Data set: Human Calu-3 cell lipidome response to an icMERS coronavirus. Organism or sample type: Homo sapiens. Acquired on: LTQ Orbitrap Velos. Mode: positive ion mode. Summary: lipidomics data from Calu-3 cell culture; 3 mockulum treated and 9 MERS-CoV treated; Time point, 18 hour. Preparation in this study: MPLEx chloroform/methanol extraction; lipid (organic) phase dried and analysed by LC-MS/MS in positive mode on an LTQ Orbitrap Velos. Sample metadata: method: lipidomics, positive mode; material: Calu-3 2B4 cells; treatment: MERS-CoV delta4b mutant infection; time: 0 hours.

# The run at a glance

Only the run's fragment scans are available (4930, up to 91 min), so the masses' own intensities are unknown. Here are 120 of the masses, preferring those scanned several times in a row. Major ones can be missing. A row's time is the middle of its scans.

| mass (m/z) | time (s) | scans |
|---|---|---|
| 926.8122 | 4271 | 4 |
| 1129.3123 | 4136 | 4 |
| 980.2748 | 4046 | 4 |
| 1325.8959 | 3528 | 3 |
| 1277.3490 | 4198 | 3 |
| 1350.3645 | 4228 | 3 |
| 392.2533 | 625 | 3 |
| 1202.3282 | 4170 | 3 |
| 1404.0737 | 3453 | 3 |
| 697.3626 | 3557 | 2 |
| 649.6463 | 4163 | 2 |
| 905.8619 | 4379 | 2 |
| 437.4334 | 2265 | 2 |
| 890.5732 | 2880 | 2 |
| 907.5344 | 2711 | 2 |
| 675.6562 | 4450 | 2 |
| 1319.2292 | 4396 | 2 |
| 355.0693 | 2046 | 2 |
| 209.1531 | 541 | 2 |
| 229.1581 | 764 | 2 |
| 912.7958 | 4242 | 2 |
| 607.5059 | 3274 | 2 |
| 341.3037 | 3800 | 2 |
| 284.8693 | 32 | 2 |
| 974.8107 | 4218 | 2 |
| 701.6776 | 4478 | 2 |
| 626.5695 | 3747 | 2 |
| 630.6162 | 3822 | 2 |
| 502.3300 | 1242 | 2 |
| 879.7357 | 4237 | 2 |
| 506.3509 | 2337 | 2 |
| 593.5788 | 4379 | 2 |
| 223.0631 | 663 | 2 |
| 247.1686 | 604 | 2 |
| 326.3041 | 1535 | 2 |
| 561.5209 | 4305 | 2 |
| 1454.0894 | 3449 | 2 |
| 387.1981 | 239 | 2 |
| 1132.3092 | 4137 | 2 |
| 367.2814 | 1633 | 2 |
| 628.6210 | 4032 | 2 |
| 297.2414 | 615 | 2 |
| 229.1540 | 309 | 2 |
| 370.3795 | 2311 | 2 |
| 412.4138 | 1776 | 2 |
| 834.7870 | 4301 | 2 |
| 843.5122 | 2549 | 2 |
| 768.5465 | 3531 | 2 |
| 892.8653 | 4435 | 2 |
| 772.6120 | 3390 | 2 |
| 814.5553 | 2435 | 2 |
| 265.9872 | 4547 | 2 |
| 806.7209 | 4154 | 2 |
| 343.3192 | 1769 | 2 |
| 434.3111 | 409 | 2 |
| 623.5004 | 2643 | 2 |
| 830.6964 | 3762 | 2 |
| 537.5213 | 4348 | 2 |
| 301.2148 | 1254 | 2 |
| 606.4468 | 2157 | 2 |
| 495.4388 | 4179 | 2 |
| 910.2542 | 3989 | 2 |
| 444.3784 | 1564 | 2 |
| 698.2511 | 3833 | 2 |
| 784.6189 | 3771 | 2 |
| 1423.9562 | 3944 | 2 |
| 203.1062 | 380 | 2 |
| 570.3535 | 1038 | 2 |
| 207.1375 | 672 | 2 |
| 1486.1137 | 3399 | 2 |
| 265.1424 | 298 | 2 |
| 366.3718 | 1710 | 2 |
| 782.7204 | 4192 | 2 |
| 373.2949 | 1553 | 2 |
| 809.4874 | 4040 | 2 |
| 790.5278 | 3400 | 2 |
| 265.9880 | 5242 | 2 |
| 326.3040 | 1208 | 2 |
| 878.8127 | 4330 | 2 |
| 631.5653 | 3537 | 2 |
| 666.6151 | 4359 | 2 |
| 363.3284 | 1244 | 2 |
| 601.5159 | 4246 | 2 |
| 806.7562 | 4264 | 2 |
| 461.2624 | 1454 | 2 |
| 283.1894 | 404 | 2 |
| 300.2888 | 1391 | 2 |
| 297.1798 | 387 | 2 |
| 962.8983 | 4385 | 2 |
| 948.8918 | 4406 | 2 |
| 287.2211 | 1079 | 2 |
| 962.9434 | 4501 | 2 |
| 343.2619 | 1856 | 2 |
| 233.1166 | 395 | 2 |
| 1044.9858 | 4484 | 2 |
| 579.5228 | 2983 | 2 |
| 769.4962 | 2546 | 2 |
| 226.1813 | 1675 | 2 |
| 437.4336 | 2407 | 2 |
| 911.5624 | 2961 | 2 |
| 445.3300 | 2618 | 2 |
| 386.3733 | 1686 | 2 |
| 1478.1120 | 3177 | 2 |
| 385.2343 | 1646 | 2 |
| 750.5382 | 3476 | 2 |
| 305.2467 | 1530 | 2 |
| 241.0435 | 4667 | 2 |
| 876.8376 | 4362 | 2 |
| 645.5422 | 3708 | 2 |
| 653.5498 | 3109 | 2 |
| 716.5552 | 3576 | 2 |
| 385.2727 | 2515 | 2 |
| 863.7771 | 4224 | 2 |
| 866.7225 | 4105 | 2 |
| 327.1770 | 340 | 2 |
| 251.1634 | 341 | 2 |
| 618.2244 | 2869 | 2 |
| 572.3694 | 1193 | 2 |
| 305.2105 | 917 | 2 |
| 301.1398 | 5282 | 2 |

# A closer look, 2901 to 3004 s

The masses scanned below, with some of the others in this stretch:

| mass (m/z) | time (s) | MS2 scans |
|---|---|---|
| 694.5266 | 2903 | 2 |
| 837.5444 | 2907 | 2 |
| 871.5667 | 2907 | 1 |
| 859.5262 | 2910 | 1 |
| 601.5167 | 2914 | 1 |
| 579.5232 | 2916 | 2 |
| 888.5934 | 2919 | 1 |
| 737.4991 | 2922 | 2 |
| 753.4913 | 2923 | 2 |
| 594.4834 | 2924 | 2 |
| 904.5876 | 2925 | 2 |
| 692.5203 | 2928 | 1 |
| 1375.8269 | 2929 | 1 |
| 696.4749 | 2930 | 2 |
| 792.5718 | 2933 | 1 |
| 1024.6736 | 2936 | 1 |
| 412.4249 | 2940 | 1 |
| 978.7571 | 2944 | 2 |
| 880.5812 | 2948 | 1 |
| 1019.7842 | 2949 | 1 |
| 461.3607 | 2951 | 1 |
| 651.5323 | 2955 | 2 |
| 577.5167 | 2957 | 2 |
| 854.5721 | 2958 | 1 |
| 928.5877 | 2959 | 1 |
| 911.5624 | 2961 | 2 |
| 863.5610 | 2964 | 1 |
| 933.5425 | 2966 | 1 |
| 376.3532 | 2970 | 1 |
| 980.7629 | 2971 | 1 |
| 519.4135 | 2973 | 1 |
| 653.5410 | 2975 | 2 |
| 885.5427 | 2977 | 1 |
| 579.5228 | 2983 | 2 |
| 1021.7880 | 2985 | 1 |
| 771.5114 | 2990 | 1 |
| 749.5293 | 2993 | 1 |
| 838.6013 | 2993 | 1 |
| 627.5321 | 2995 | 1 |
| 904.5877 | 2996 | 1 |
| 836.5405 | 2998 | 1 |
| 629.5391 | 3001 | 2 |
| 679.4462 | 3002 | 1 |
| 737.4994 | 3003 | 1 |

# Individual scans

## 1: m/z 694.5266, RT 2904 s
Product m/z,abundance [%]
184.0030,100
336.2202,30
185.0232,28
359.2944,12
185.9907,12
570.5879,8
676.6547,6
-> Tentative composition C37H75NO8P+. The selected precursor is its M+2 isotope peak.

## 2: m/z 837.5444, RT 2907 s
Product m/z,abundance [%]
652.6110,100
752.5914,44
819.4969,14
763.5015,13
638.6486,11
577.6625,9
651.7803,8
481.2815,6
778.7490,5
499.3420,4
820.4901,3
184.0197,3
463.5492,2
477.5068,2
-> Tentative composition C43H82O13P+. This ion alone may not settle the call. Much of the strong signal is not assigned to this ion.

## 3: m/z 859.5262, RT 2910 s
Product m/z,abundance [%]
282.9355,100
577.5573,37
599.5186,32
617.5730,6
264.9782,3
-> Tentative composition C43H81NaO13P+. This scan alone may not settle the call. Much of the strong signal is not assigned to this ion.

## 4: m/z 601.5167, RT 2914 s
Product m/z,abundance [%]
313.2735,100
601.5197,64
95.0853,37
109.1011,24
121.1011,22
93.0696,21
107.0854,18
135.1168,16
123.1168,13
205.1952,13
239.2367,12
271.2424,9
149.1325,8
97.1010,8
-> Tentative composition C39H69O4+.
Peak assignments: 93.0696: C7H9+ | 95.0853: C7H11+ | 97.1010: C7H13+ | 107.0854: C8H11+ | 109.1011: C8H13+ | 121.1011: C9H13+ | 123.1168: C9H15+ | 135.1168: C10H15+ | 149.1325: C11H17+ | 205.1952: C15H25+ | 239.2367: C16H31O+ | 271.2424: C20H31+ | 313.2735: C19H37O3+ | 601.5197: C39H69O4+ precursor

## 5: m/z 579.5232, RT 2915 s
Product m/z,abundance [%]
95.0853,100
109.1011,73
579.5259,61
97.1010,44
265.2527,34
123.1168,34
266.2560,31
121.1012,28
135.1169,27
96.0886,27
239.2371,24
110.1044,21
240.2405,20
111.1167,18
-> Low-mass fragments fit 135.1169 C10H15+, 123.1168 C9H15+, 121.1012 C9H13+, 111.1167 C8H15+, 109.1011 C8H13+, 97.1010 C7H13+, 95.0853 C7H11+. Formula candidates: C39H67N2O+, score 0.10. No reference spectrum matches.

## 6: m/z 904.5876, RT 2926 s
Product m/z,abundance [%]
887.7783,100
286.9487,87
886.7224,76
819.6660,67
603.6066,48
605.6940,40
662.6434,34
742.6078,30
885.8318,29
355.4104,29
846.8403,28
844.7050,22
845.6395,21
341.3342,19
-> Tentative composition C47H87NO13P+.

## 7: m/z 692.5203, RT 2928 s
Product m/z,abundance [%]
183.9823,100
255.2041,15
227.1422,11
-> The ion is C37H75NO8P+. This scan alone may not settle the call. Much of the strong signal is not assigned to this ion.

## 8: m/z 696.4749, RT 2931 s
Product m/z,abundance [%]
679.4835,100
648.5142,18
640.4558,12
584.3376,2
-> Tentative composition C42H67NO5P+. This scan alone may not settle the call. Much of the strong signal is not assigned to this ion.

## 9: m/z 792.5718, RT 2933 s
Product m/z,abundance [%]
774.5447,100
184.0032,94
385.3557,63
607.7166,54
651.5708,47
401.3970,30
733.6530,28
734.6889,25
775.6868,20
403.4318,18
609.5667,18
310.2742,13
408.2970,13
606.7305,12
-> Tentative composition C42H83NO10P+. Likely class: Glycerophospholipids.
Peak assignments: 310.2742: C19H36NO2+ | 401.3970: C25H53O3+ | 408.2970: C20H42NO7+

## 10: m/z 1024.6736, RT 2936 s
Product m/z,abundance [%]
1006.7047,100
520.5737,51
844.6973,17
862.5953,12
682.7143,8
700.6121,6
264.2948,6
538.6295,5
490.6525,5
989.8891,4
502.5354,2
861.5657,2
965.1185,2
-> Tentative composition C52H98NO18+. This scan alone may not settle the call. Much of the strong signal is not assigned to this ion.

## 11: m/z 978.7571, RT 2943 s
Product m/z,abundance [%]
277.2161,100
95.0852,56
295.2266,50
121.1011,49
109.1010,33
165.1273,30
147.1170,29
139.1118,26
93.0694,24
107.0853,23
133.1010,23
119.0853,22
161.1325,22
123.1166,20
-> Likely formula C57H100O11 ([M+NH4]+, ion C57H104NO11+). Likely class: Glycerolipids.
Peak assignments: 93.0694: C7H9+ | 95.0852: C7H11+ | 107.0853: C8H11+ | 109.1010: C8H13+ | 119.0853: C9H11+ | 121.1011: C9H13+ | 123.1166: C9H15+ | 133.1010: C10H13+ | 139.1118: C9H15O+ | 147.1170: C11H15+ | 161.1325: C12H17+ | 165.1273: C11H17O+ | 277.2161: C18H29O2+ | 295.2266: C18H31O3+

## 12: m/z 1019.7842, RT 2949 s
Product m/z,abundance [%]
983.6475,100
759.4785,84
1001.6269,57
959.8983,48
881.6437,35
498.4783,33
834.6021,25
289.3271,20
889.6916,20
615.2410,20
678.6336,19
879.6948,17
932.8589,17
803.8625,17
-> Tentative composition C59H107N2O11+. This ion alone may not settle the call.

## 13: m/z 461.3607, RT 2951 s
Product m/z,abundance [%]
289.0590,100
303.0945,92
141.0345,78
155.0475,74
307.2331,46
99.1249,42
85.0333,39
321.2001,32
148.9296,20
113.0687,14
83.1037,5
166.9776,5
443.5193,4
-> Tentative composition C29H49O4+. The call may need more than this one scan. Much of the strong signal is not assigned to this ion.

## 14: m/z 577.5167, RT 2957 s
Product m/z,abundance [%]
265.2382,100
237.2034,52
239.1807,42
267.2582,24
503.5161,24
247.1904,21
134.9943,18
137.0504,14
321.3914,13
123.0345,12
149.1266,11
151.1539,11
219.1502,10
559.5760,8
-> The ion is C37H69O4+. This scan alone may not settle the call. Much of the strong signal is not assigned to this ion.

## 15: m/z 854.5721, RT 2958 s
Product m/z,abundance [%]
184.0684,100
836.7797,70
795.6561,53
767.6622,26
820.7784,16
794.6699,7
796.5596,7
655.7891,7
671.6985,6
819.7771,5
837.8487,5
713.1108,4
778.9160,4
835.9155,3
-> Tentative composition C43H85NO13P+. Much of the strong signal is not assigned to this ion.

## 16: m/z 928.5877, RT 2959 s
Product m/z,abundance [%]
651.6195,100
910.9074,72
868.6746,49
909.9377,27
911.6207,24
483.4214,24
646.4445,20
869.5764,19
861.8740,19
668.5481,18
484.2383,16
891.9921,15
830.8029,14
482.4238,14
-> Tentative composition C49H87NO13P+.

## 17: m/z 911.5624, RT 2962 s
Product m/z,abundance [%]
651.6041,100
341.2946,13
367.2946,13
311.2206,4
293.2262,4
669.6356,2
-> The ion is C49H84O13P+. This scan alone may not settle the call.

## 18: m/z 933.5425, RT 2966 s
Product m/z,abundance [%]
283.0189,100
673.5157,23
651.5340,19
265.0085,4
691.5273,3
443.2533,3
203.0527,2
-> Lipid PI 40:6 (C49H83O13P, [M+Na]+); chains and positions are not fixed.
Peak assignments: 265.0085: C6H11NaO8P+ | 283.0189: C6H13NaO9P+

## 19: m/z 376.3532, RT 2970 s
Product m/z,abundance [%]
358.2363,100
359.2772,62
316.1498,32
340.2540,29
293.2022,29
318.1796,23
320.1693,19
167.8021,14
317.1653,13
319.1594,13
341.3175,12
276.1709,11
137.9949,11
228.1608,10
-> Precursor loses H2O + NH3 to 341.3175. Formula: undetermined. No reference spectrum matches.

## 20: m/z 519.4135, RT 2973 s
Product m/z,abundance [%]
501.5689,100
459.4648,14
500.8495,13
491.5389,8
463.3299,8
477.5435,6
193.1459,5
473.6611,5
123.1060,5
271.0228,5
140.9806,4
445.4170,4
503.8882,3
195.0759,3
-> Tentative composition C31H55N2O4+. This scan alone may not settle the call. Much of the strong signal is not assigned to this ion.

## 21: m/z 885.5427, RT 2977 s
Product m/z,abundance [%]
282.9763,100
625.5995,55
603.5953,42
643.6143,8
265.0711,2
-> Likely formula C45H83O13P ([M+Na]+, ion C45H83NaO13P+). This scan alone may not settle the call.

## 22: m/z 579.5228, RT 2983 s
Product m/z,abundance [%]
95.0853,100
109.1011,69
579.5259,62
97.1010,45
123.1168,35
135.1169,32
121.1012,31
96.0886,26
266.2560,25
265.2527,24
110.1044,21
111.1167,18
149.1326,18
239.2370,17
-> Low-mass fragments fit 149.1326 C11H17+, 135.1169 C10H15+, 123.1168 C9H15+, 121.1012 C9H13+, 111.1167 C8H15+, 109.1011 C8H13+, 97.1010 C7H13+, 95.0853 C7H11+. Formula candidates: C39H67N2O+, score 0.16. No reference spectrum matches.

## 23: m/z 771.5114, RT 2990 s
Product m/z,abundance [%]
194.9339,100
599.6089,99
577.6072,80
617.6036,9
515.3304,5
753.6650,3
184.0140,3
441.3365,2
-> Tentative composition C42H76O10P+. This scan alone may not settle the call. Much of the strong signal is not assigned to this ion.

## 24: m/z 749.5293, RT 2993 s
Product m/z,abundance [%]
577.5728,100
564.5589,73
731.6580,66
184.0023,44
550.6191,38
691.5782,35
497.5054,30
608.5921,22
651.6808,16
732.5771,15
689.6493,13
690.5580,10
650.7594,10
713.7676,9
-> Tentative composition C40H78O10P+. This scan alone may not settle the call.

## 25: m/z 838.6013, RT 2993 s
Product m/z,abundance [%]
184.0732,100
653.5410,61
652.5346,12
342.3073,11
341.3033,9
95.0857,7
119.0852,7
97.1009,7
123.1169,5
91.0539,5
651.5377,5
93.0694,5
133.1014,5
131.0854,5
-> Low-mass fragments fit 133.1014 C10H13+, 123.1169 C9H15+, 119.0852 C9H11+, 97.1009 C7H13+, 95.0857 C7H11+, 93.0694 C7H9+, 91.0539 C7H7+. Formula: undetermined. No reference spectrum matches.

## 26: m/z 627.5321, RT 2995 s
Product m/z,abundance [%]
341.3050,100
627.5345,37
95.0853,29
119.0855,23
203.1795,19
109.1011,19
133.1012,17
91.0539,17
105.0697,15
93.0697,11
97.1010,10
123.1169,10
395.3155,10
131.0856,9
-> Tentative composition C41H71O4+.
Peak assignments: 91.0539: C7H7+ | 93.0697: C7H9+ | 95.0853: C7H11+ | 97.1010: C7H13+ | 105.0697: C8H9+ | 109.1011: C8H13+ | 119.0855: C9H11+ | 123.1169: C9H15+ | 131.0856: C10H11+ | 133.1012: C10H13+ | 203.1795: C15H23+ | 341.3050: C21H41O3+ | 395.3155: C24H43O4+ | 627.5345: C41H71O4+ precursor

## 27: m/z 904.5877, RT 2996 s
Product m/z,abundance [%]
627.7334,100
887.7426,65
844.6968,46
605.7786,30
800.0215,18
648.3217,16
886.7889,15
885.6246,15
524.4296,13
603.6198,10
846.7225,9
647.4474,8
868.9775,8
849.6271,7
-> Tentative composition C47H87NO13P+. Much of the strong signal is not assigned to this ion.

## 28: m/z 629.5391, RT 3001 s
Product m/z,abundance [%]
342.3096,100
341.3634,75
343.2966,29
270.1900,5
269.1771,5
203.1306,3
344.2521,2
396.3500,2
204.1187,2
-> Tentative composition C41H71O4+. The selected precursor is its M+2 isotope peak.

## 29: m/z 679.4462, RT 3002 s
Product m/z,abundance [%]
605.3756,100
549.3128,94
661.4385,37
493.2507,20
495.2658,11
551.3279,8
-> Precursor loses H2O to 661.4385. Formula candidates: C42H64O5P+, score 0.47; C32H63N4O11+, score 0.17. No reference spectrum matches.

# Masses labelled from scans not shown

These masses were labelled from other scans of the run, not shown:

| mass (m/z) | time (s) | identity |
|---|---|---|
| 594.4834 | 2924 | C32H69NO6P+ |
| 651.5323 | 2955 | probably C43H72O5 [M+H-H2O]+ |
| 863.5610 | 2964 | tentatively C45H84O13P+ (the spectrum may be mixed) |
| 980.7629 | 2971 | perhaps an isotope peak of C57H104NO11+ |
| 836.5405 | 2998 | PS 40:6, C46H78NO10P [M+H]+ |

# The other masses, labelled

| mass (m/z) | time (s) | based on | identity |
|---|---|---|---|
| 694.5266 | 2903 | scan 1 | perhaps an isotope peak of C37H75NO8P+ |
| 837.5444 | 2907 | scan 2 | tentatively C43H82O13P+ (the spectrum may be mixed) |
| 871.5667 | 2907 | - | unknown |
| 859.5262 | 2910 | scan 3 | tentatively C43H81NaO13P+ (the spectrum may be mixed) |
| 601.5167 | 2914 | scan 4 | tentatively C39H69O4+ |
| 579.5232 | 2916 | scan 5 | unknown |
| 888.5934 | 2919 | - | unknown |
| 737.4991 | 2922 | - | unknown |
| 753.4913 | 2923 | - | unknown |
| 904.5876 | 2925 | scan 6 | tentatively C47H87NO13P+ |
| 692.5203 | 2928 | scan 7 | probably C37H75NO8P+ (the spectrum may be mixed) |
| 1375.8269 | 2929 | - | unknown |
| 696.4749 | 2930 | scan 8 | tentatively C42H67NO5P+ (the spectrum may be mixed) |
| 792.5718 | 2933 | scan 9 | tentatively C42H83NO10P+ |
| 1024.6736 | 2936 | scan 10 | tentatively C52H98NO18+ (the spectrum may be mixed) |
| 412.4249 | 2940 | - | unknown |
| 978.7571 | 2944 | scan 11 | probably C57H100O11 [M+NH4]+ |
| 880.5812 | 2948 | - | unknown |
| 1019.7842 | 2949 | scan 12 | tentatively C59H107N2O11+ |
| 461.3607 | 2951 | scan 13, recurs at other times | tentatively C29H49O4+ (the spectrum may be mixed) (perhaps background, or a peak's tail) |
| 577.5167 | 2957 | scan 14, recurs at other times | probably C37H69O4+ (the spectrum may be mixed) (perhaps background, or a peak's tail) |
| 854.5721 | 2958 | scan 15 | tentatively C43H85NO13P+ (the spectrum may be mixed) |
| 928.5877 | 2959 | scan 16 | tentatively C49H87NO13P+ |
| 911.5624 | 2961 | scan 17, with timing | probably [M+H]+ of the molecule that gives 933.5425 (PI 40:6) |
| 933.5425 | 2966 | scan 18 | PI 40:6, C49H83O13P [M+Na]+ |
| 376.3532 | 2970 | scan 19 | unknown |
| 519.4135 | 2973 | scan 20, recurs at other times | tentatively C31H55N2O4+ (the spectrum may be mixed) (perhaps background, or a peak's tail) |
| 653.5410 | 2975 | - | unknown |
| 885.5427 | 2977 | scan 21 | probably C45H83O13P [M+Na]+ |
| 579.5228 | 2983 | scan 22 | unknown |
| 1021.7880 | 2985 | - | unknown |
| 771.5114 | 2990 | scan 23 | tentatively C42H76O10P+ (the spectrum may be mixed) |
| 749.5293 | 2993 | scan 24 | tentatively C40H78O10P+ |
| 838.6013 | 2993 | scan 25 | unknown |
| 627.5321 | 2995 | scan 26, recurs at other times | tentatively C41H71O4+ (perhaps background, or a peak's tail) |
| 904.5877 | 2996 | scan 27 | tentatively C47H87NO13P+ (the spectrum may be mixed) |
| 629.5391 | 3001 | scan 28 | perhaps an isotope peak of C41H71O4+ |
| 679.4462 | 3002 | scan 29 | unknown |
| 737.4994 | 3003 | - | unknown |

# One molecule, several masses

- At 2966 s, 2 masses probably come from one molecule, PI 40:6 (C49H83O13P): 933.5425 [M+Na]+ and 911.5624 [M+H]+.